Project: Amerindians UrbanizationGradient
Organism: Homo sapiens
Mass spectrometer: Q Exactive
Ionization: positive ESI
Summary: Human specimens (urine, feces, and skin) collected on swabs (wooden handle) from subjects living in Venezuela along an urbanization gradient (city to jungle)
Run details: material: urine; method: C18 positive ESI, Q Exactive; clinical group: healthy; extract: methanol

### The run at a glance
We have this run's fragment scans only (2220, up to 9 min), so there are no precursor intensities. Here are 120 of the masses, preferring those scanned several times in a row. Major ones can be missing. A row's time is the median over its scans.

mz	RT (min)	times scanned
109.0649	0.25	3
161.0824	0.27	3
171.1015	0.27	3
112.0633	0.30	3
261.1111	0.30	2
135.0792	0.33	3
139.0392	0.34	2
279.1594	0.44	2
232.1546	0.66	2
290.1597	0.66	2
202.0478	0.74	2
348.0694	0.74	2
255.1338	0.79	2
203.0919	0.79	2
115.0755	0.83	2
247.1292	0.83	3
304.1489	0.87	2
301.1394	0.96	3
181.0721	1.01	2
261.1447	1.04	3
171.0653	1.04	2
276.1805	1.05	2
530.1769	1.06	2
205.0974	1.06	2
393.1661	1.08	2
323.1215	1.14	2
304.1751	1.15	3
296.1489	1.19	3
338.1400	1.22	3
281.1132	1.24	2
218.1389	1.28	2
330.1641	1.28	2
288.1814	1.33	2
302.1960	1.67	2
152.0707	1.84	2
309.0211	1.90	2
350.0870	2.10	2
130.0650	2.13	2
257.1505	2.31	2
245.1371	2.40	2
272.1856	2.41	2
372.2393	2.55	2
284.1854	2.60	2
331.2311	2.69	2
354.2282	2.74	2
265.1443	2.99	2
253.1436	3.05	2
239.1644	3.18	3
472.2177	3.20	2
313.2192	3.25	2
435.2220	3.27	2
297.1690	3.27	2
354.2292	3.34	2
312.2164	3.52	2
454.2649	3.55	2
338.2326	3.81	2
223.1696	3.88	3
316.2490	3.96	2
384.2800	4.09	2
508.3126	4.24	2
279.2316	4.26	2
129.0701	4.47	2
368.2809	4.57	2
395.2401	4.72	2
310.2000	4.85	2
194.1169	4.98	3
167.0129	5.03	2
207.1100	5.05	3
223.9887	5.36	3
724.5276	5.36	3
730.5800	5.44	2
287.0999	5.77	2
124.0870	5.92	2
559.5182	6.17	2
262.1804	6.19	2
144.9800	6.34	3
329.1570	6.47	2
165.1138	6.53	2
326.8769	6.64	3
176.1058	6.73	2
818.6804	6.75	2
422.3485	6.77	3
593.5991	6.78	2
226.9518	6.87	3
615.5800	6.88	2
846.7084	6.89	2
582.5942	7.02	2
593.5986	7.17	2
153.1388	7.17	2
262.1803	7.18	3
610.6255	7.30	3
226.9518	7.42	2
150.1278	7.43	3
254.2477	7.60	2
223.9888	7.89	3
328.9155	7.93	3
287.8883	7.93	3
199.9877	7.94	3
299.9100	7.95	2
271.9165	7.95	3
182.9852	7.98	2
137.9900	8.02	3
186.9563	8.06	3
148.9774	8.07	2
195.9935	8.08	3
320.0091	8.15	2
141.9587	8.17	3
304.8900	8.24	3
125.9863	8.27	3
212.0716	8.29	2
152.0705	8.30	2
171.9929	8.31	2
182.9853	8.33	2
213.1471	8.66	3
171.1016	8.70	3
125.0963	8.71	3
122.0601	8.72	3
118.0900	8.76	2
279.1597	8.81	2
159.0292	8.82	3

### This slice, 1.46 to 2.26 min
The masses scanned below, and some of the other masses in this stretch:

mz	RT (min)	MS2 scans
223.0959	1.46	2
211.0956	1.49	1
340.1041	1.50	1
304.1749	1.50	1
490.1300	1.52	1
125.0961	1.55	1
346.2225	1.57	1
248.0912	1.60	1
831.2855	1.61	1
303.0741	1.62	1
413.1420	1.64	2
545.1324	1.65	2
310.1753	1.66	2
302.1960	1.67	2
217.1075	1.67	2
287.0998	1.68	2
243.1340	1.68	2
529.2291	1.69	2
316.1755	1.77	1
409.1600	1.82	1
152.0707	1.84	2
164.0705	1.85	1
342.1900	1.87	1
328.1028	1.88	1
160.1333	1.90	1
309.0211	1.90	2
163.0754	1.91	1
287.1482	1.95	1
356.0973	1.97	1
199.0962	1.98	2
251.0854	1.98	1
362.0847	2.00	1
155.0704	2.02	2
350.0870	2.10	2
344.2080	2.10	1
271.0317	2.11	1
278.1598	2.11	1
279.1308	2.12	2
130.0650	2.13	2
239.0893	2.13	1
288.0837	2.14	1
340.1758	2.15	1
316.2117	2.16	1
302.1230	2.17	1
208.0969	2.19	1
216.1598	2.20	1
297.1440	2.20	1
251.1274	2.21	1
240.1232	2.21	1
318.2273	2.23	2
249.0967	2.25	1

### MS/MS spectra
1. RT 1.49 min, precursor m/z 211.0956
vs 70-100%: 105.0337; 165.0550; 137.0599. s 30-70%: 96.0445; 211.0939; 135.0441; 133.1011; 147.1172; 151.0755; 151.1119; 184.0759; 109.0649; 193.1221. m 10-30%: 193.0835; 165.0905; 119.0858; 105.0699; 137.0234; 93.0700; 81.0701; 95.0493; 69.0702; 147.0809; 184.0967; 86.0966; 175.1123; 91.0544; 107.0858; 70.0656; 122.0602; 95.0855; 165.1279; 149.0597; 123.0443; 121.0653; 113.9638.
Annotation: Neutral losses: CH2O2 to 165.0905, C2H6O to 165.0550, C2H4O2 to 151.0755. By mass alone: 151.1119 C10H15O+, 133.1011 C10H13+, 123.0443 C7H7O2+, 121.0653 C8H9O+, 119.0858 C9H11+, 109.0649 C7H9O+, 107.0858 C8H11+, 105.0699 C8H9+, 95.0855 C7H11+, 95.0493 C6H7O+, 93.0700 C7H9+, 91.0544 C7H7+, 81.0701 C6H9+, 70.0656 C4H8N+, 69.0702 C5H9+. Possible markers: 91.0544 (benzyl or tropylium), 70.0656 (proline immonium). No formula scored well. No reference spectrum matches.

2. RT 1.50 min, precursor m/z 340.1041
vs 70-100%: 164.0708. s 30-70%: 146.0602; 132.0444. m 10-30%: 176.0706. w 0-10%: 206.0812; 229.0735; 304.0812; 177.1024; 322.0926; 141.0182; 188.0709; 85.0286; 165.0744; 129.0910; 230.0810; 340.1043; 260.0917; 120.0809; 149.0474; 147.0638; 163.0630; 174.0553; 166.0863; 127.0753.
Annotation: C15H18NO8+; most likely C15H17NO8 as [M+H]+. No structure assigned.
Peak assignments: 340.1043: precursor; 322.0926: C15H16NO7+ (H2O lost); 304.0812: C15H14NO6+ (2 H2O lost); 206.0812: C11H12NO3+; 188.0709: C11H10NO2+; 176.0706: C10H10NO2+; 164.0708: C9H10NO2+; 146.0602: C9H8NO+; 141.0182: C6H5O4+; 132.0444: C8H6NO+

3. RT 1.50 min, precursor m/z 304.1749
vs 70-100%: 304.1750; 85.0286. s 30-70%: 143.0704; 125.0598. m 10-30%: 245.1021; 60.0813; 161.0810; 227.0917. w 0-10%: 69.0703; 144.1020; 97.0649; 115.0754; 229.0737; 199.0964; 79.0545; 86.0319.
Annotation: Fragments are those of a acylcarnitine. Mass fits CAR 7:1;O2, C14H25NO6, as [M+H]+.
Peak assignments: 304.1750: precursor; 245.1021: C11H17O6+ (C3H9N lost); 227.0917: C11H15O5+; 161.0810: C7H13O4+; 144.1020: C7H14NO2+; 143.0704: C7H11O3+; 125.0598: C7H9O2+; 115.0754: C6H11O2+; 97.0649: C6H9O+; 85.0286: C4H5O2+; 69.0703: C5H9+; 60.0813: C3H10N+

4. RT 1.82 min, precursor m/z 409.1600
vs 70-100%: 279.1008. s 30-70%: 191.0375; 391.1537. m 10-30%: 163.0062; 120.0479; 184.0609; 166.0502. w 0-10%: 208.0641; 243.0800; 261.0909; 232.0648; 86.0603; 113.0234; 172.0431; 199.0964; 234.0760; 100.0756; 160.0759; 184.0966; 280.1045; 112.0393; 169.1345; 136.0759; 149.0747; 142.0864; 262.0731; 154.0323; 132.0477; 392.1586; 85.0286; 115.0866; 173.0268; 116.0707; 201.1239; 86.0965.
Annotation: By mass alone: 113.0234 C5H5O3+, 86.0603 C4H8NO+. No formula scored well. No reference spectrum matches.

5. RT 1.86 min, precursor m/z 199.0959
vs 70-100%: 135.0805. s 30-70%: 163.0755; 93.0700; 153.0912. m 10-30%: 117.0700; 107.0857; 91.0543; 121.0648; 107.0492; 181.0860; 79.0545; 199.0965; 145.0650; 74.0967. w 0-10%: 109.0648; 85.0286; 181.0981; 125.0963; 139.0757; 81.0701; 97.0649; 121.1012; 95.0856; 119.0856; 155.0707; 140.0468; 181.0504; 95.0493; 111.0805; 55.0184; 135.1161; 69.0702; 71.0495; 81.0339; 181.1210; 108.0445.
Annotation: Ion formula C10H15O4+; adduct and structure open.
Peak assignments: 199.0965: precursor; 181.0860: C10H13O3+ (H2O lost); 163.0755: C10H11O2+ (2 H2O lost); 155.0707: C8H11O3+ (C2H4O lost); 153.0912: C9H13O2+ (CH2O2 lost); 145.0650: C10H9O+ (3 H2O lost); 139.0757: C8H11O2+ (C2H4O2 lost); 135.0805: C9H11O+ (CH2O2 + H2O lost); 125.0963: C8H13O+ (C2H2O3 lost); 121.1012: C9H13+ (CH2O4 lost); 121.0648: C8H9O+ (C2H6O3 lost); 119.0856: C9H11+ (CH4O4 lost); 117.0700: C9H9+; 111.0805: C7H11O+ (C3H4O3 lost); 109.0648: C7H9O+ (C3H6O3 lost); 107.0857: C8H11+ (C2H4O4 lost); 107.0492: C7H7O+ (C3H8O3 lost); 97.0649: C6H9O+; 95.0856: C7H11+; 95.0493: C6H7O+; 93.0700: C7H9+; 91.0543: C7H7+; 85.0286: C4H5O2+; 81.0701: C6H9+; 79.0545: C6H7+; 55.0184: C3H3O+

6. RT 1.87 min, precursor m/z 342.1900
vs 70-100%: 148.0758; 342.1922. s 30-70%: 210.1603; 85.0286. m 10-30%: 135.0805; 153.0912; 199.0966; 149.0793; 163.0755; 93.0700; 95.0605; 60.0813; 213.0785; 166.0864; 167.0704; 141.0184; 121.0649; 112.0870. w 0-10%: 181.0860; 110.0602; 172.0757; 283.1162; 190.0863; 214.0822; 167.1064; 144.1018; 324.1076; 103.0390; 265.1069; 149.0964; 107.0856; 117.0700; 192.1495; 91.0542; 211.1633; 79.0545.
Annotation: CAR 10:3;O2, C17H27NO6, [M+H]+; acylcarnitine by its class-specific fragments.
Peak assignments: 342.1922: precursor; 265.1069: C14H17O5+; 199.0966: C10H15O4+; 181.0860: C10H13O3+; 172.0757: C11H10NO+; 167.1064: C10H15O2+; 167.0704: C9H11O3+; 166.0864: C9H12NO2+; 163.0755: C10H11O2+; 153.0912: C9H13O2+; 149.0964: C10H13O+; 148.0758: C9H10NO+; 144.1018: C7H14NO2+; 141.0184: C6H5O4+; 135.0805: C9H11O+; 121.0649: C8H9O+; 117.0700: C9H9+; 110.0602: C6H8NO+; 107.0856: C8H11+; 103.0390: C4H7O3+; 93.0700: C7H9+; 85.0286: C4H5O2+; 60.0813: C3H10N+

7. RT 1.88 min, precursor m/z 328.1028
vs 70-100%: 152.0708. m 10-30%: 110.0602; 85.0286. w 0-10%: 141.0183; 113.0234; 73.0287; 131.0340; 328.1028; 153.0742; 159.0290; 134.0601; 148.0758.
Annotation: [M+H]+, C14H17NO8, CC(=O)Nc1ccc(OC2OC(C(=O)O)C(O)C(O)C2O)cc1, Acetaminophen glucuronide [level 2] A positional isomer or stereoisomer could give the same spectrum.
Peak assignments: 328.1028: precursor; 159.0290: C6H7O5+; 152.0708: C8H10NO2+; 141.0183: C6H5O4+; 131.0340: C5H7O4+; 113.0234: C5H5O3+; 110.0602: C6H8NO+; 85.0286: C4H5O2+; 73.0287: C3H5O2+

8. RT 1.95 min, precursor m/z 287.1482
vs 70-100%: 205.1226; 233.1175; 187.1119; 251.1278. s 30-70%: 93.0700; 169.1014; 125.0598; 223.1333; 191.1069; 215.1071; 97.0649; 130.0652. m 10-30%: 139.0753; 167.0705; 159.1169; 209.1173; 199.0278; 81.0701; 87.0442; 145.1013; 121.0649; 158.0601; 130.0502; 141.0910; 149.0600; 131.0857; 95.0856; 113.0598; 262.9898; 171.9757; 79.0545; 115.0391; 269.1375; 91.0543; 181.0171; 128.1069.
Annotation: Best formula C14H22O6 as [M+H]+; not identified further.
Peak assignments: 269.1375: C14H21O5+ (H2O lost); 251.1278: C14H19O4+ (2 H2O lost); 233.1175: C14H17O3+ (3 H2O lost); 223.1333: C13H19O3+ (CH2O2 + H2O lost); 215.1071: C14H15O2+; 209.1173: C12H17O3+ (C2H6O3 lost); 205.1226: C13H17O2+; 191.1069: C12H15O2+; 187.1119: C13H15O+; 169.1014: C13H13+; 167.0705: C9H11O3+; 159.1169: C12H15+; 149.0600: C9H9O2+; 145.1013: C11H13+; 141.0910: C8H13O2+; 139.0753: C8H11O2+; 131.0857: C10H11+; 125.0598: C7H9O2+; 121.0649: C8H9O+; 115.0391: C5H7O3+; 113.0598: C6H9O2+; 97.0649: C6H9O+; 95.0856: C7H11+; 93.0700: C7H9+; 91.0543: C7H7+; 87.0442: C4H7O2+; 81.0701: C6H9+; 79.0545: C6H7+

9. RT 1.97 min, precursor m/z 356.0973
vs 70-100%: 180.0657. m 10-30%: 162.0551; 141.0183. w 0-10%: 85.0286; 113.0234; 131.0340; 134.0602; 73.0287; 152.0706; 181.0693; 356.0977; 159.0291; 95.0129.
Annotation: Ion formula C15H18NO9+; adduct and structure open. Class: Organooxygen compounds.
Peak assignments: 356.0977: precursor; 180.0657: C9H10NO3+; 162.0551: C9H8NO2+; 141.0183: C6H5O4+; 131.0340: C5H7O4+; 113.0234: C5H5O3+; 85.0286: C4H5O2+

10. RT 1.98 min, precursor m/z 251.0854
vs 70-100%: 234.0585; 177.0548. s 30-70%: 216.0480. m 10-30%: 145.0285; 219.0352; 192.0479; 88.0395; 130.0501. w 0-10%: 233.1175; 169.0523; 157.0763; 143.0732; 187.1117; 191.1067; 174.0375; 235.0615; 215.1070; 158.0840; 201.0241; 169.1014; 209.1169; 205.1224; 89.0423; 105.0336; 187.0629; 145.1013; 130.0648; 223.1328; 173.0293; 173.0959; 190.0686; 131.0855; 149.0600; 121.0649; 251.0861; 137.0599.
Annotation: C12H15N2O2S+; most likely C12H14N2O2S as [M+H]+. No structure assigned.
Candidates for C12H14N2O2S [M+H]+, with the chance of each: CSc1[nH]c2ccccc2c1CC(N)C(=O)O (in silico): 0.18; something else: 0.82
Peak assignments: 251.0861: precursor; 234.0585: C12H12NO2S+ (NH3 lost); 219.0352: C11H9NO2S+•; 216.0480: C12H10NOS+ (H2O + NH3 lost); 192.0479: C10H10NOS+ (C2H5NO lost); 191.1067: C12H15O2+ (N2S lost); 174.0375: C10H8NS+ (C2H7NO2 lost); 157.0763: C10H9N2+ (C2H6O2S lost); 145.1013: C11H13+; 145.0285: C9H5O2+; 130.0648: C9H8N+; 105.0336: C7H5O+; 88.0395: C3H6NO2+

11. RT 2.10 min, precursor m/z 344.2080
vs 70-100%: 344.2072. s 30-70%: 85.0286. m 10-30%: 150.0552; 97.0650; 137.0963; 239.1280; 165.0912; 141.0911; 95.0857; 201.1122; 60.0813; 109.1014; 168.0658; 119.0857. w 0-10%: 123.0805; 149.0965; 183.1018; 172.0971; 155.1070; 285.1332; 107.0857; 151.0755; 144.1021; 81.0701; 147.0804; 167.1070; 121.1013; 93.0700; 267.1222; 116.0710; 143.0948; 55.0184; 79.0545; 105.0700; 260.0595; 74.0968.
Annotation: [M+H]+ of CAR 10:2;O2, C17H29NO6 (rule-based lipid annotation). The places of the oxygens and of any double bond are not determined.
Peak assignments: 344.2072: precursor; 285.1332: C14H21O6+ (C3H9N lost); 267.1222: C14H19O5+; 239.1280: C13H19O4+; 201.1122: C10H17O4+; 183.1018: C10H15O3+; 172.0971: C8H14NO3+; 168.0658: C8H10NO3+; 167.1070: C10H15O2+; 165.0912: C10H13O2+; 155.1070: C9H15O2+; 151.0755: C9H11O2+; 150.0552: C8H8NO2+; 149.0965: C10H13O+; 147.0804: C10H11O+; 144.1021: C7H14NO2+; 141.0911: C8H13O2+; 137.0963: C9H13O+; 123.0805: C8H11O+; 121.1013: C9H13+; 119.0857: C9H11+; 116.0710: C5H10NO2+; 109.1014: C8H13+; 107.0857: C8H11+; 105.0700: C8H9+; 97.0650: C6H9O+; 95.0857: C7H11+; 93.0700: C7H9+; 85.0286: C4H5O2+; 81.0701: C6H9+; 79.0545: C6H7+; 74.0968: C4H12N+; 60.0813: C3H10N+; 55.0184: C3H3O+

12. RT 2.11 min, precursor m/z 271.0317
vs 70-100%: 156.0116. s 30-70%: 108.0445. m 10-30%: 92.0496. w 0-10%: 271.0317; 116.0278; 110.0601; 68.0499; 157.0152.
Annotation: Neutral formula C9H10N4O2S2 ([M+H]+); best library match sulfamethizole, SMILES Cc1nnc(NS(=O)(=O)c2ccc(N)cc2)s1.
Peak assignments: 271.0317: precursor; 156.0116: C6H6NO2S+ from *S(=O)(=O)c1ccc(N)cc1; 116.0278: C3H6N3S+; 110.0601: C6H8NO+; 108.0445: C6H6NO+; 92.0496: C6H6N+ from *c1ccc(N)cc1; 68.0499: C4H6N+

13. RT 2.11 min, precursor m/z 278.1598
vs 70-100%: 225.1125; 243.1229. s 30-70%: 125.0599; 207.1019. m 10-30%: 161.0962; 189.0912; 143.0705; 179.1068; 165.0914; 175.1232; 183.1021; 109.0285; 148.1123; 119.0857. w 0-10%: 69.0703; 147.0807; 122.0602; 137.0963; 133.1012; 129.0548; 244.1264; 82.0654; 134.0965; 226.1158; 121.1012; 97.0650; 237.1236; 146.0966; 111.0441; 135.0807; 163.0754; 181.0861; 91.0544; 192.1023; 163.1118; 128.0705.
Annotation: C12H24NO6+; most likely C12H20O6 as [M+NH4]+. No structure assigned.
Peak assignments: 243.1229: C12H19O5+ (H2O + NH3 lost); 225.1125: C12H17O4+ (2 H2O + NH3 lost); 207.1019: C12H15O3+; 192.1023: C11H14NO2+; 189.0912: C12H13O2+; 183.1021: C10H15O3+; 181.0861: C10H13O3+; 179.1068: C11H15O2+; 165.0914: C10H13O2+; 163.1118: C11H15O+; 163.0754: C10H11O2+; 161.0962: C11H13O+; 147.0807: C10H11O+; 143.0705: C7H11O3+; 137.0963: C9H13O+; 135.0807: C9H11O+; 133.1012: C10H13+; 129.0548: C6H9O3+; 125.0599: C7H9O2+; 121.1012: C9H13+; 119.0857: C9H11+; 111.0441: C6H7O2+; 109.0285: C6H5O2+; 97.0650: C6H9O+; 91.0544: C7H7+; 69.0703: C5H9+

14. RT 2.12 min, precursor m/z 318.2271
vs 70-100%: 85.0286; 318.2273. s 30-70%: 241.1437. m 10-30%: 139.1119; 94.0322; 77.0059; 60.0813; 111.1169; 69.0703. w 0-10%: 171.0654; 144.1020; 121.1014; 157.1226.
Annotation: Lipid: CAR 9:0;O (C16H31NO5, [M+H]+).
Peak assignments: 318.2273: precursor; 241.1437: C13H21O4+; 171.0654: C8H11O4+; 139.1119: C9H15O+; 111.1169: C8H15+; 85.0286: C4H5O2+; 69.0703: C5H9+; 60.0813: C3H10N+

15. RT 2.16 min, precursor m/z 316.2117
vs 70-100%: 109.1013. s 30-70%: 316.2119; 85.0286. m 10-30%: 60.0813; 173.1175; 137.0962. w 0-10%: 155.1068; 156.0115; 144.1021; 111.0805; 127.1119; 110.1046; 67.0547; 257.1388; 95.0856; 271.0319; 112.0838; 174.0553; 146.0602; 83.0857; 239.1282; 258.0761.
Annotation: Lipid: CAR 9:1;O (C16H29NO5, [M+H]+).
Peak assignments: 316.2119: precursor; 257.1388: C13H21O5+ (C3H9N lost); 173.1175: C9H17O3+; 155.1068: C9H15O2+; 144.1021: C7H14NO2+; 137.0962: C9H13O+; 127.1119: C8H15O+; 111.0805: C7H11O+; 109.1013: C8H13+; 95.0856: C7H11+; 85.0286: C4H5O2+; 67.0547: C5H7+; 60.0813: C3H10N+

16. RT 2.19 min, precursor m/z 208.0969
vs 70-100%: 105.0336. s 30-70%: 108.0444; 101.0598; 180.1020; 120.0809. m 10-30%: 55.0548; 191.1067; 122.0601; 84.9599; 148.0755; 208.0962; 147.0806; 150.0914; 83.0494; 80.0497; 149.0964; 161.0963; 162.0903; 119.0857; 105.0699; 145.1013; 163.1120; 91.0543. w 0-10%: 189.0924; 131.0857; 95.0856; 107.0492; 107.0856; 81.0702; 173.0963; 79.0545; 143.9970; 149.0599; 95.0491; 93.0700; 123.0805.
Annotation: Ion formula C11H14NO3+; adduct and structure open.
Peak assignments: 208.0962: precursor; 180.1020: C10H14NO2+ (CO lost); 150.0914: C9H12NO+ (C2H2O2 lost); 149.0964: C10H13O+ (CHNO2 lost); 149.0599: C9H9O2+ (C2H5NO lost); 148.0755: C9H10NO+ (C2H4O2 lost); 147.0806: C10H11O+ (CH3NO2 lost); 131.0857: C10H11+ (CH3NO3 lost); 123.0805: C8H11O+ (C3H3NO2 lost); 122.0601: C7H8NO+ (C4H6O2 lost); 120.0809: C8H10N+ (C3H4O3 lost); 119.0857: C9H11+ (C2H3NO3 lost); 108.0444: C6H6NO+; 107.0856: C8H11+; 107.0492: C7H7O+; 105.0699: C8H9+; 105.0336: C7H5O+; 101.0598: C5H9O2+; 95.0856: C7H11+; 95.0491: C6H7O+; 93.0700: C7H9+; 91.0543: C7H7+; 83.0494: C5H7O+; 81.0702: C6H9+; 80.0497: C5H6N+; 79.0545: C6H7+; 55.0548: C4H7+

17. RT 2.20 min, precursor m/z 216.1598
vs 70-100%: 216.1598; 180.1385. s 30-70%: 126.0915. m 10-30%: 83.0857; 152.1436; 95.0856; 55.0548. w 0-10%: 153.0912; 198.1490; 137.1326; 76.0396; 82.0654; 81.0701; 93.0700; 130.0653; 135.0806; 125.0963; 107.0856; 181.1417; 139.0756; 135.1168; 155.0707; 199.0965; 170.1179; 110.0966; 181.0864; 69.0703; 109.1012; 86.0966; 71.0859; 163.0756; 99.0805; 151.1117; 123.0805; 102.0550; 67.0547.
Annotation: Ion formula C11H22NO3+; adduct and structure open.
Peak assignments: 216.1598: precursor; 198.1490: C11H20NO2+ (H2O lost); 180.1385: C11H18NO+ (2 H2O lost); 153.0912: C9H13O2+; 152.1436: C10H18N+ (CH2O2 + H2O lost); 139.0756: C8H11O2+; 137.1326: C10H17+ (CH5NO3 lost); 135.1168: C10H15+; 135.0806: C9H11O+; 126.0915: C7H12NO+ (C4H10O2 lost); 125.0963: C8H13O+ (C3H9NO2 lost); 107.0856: C8H11+; 95.0856: C7H11+; 93.0700: C7H9+; 83.0857: C6H11+; 82.0654: C5H8N+; 81.0701: C6H9+; 76.0396: C2H6NO2+; 55.0548: C4H7+

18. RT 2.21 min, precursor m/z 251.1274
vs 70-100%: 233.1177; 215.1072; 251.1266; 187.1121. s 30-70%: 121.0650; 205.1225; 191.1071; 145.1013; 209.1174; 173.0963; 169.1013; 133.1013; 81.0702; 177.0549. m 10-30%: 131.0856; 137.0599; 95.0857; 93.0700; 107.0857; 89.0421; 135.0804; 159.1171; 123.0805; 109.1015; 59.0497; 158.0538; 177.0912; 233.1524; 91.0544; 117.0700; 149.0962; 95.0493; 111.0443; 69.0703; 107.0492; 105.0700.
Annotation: Level 3: related to the [M+H]+ ion of parthenolide, C=C1C(=O)OC2C1CCC(C)=CCCC1(C)OC21, with +O -CH2 (+1.9793 Da). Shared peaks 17, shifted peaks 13. That gives C14H18O4 ([M+H]+). Treat the relationship as a lead only.
Peak assignments: 251.1266: precursor; 233.1177: C14H17O3+ (H2O lost); 215.1072: C14H15O2+ (2 H2O lost); 205.1225: C13H17O2+ (CH2O2 lost); 191.1071: C12H15O2+ (C2H4O2 lost); 187.1121: C13H15O+ (CH2O2 + H2O lost); 177.0912: C11H13O2+ (C3H6O2 lost); 177.0549: C10H9O3+ (C4H10O lost); 173.0963: C12H13O+ (C2H6O3 lost); 159.1171: C12H15+ (C2H4O4 lost); 149.0962: C10H13O+; 145.1013: C11H13+; 137.0599: C8H9O2+; 135.0804: C9H11O+; 133.1013: C10H13+; 131.0856: C10H11+; 123.0805: C8H11O+; 121.0650: C8H9O+; 117.0700: C9H9+; 111.0443: C6H7O2+; 109.1015: C8H13+; 107.0857: C8H11+; 107.0492: C7H7O+; 105.0700: C8H9+; 95.0857: C7H11+; 95.0493: C6H7O+; 93.0700: C7H9+; 91.0544: C7H7+; 81.0702: C6H9+; 69.0703: C5H9+

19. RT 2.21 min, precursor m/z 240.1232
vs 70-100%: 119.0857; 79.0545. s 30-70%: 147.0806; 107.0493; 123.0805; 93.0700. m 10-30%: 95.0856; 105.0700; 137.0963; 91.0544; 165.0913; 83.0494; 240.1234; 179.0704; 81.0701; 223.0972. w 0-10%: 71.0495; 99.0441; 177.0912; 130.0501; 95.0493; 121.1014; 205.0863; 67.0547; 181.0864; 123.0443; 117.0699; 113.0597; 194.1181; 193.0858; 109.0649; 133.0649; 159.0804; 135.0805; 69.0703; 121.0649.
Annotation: Ion formula C12H18NO4+; adduct and structure open. Class: Carboxylic acids and derivatives.
Peak assignments: 240.1234: precursor; 223.0972: C12H15O4+ (NH3 lost); 205.0863: C12H13O3+ (H2O + NH3 lost); 194.1181: C11H16NO2+ (CH2O2 lost); 193.0858: C11H13O3+ (CH5NO lost); 181.0864: C10H13O3+ (C2H5NO lost); 179.0704: C10H11O3+ (C2H7NO lost); 177.0912: C11H13O2+ (CH5NO2 lost); 165.0913: C10H13O2+ (C2H5NO2 lost); 159.0804: C11H11O+; 147.0806: C10H11O+ (C2H7NO3 lost); 137.0963: C9H13O+; 135.0805: C9H11O+; 133.0649: C9H9O+; 130.0501: C5H8NO3+; 123.0805: C8H11O+; 123.0443: C7H7O2+; 121.1014: C9H13+; 121.0649: C8H9O+; 119.0857: C9H11+; 117.0699: C9H9+; 113.0597: C6H9O2+; 109.0649: C7H9O+; 107.0493: C7H7O+; 105.0700: C8H9+; 99.0441: C5H7O2+; 95.0856: C7H11+; 95.0493: C6H7O+; 93.0700: C7H9+; 91.0544: C7H7+; 83.0494: C5H7O+; 81.0701: C6H9+; 79.0545: C6H7+; 71.0495: C4H7O+; 69.0703: C5H9+; 67.0547: C5H7+

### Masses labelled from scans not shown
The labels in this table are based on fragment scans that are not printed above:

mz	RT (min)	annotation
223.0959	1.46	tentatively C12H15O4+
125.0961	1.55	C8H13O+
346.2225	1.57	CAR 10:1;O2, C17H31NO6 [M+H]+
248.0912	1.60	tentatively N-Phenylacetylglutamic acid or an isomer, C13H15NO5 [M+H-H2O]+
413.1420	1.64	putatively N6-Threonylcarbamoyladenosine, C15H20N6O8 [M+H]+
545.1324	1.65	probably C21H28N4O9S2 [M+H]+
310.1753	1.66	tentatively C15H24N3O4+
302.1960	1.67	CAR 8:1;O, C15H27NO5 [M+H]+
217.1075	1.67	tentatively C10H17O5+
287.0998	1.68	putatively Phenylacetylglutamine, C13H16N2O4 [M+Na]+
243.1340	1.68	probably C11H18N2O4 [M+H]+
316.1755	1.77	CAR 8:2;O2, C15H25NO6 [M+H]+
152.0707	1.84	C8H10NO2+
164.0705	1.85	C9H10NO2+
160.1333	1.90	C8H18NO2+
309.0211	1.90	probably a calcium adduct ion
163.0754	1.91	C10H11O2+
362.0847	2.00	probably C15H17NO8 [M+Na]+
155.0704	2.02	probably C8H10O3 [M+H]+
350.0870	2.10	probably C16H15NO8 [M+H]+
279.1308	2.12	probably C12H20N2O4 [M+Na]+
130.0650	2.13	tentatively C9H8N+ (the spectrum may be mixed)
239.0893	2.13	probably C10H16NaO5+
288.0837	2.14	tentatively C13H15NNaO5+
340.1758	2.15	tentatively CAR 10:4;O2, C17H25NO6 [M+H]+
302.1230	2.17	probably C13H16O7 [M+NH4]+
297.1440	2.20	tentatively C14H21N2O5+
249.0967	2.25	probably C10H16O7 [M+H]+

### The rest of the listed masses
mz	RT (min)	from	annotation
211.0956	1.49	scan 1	unknown
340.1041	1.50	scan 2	probably C15H17NO8 [M+H]+
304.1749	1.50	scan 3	CAR 7:1;O2, C14H25NO6 [M+H]+
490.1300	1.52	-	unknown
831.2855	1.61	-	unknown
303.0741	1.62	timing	probably [M+K]+ of the molecule that gives 287.0998 (putatively Phenylacetylglutamine)
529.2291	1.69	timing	probably [2M+H]+ of the molecule that gives 287.0998 (putatively Phenylacetylglutamine)
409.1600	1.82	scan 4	unknown
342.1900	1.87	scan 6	CAR 10:3;O2, C17H27NO6 [M+H]+
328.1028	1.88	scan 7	putatively Acetaminophen glucuronide or an isomer, C14H17NO8 [M+H]+
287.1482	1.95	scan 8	probably C14H22O6 [M+H]+
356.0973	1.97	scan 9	C15H18NO9+
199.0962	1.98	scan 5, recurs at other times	C10H15O4+ (perhaps background, or a peak's tail)
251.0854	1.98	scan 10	probably C12H14N2O2S [M+H]+
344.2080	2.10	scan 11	CAR 10:2;O2, C17H29NO6 [M+H]+
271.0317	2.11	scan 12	putatively sulfamethizole, C9H10N4O2S2 [M+H]+, often an added standard
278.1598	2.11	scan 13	probably C12H20O6 [M+NH4]+
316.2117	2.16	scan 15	CAR 9:1;O, C16H29NO5 [M+H]+
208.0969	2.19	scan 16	C11H14NO3+
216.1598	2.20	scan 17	C11H22NO3+
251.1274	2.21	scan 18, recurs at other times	probably C14H18O4 [M+H]+ (perhaps background, or a peak's tail)
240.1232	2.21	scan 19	C12H18NO4+
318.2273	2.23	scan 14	CAR 9:0;O, C16H31NO5 [M+H]+

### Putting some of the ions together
- At 1.68 min, 3 masses probably come from one molecule, putatively Phenylacetylglutamine (C13H16N2O4): 287.0998 [M+Na]+, 303.0741 [M+K]+ and 529.2291 [2M+H]+.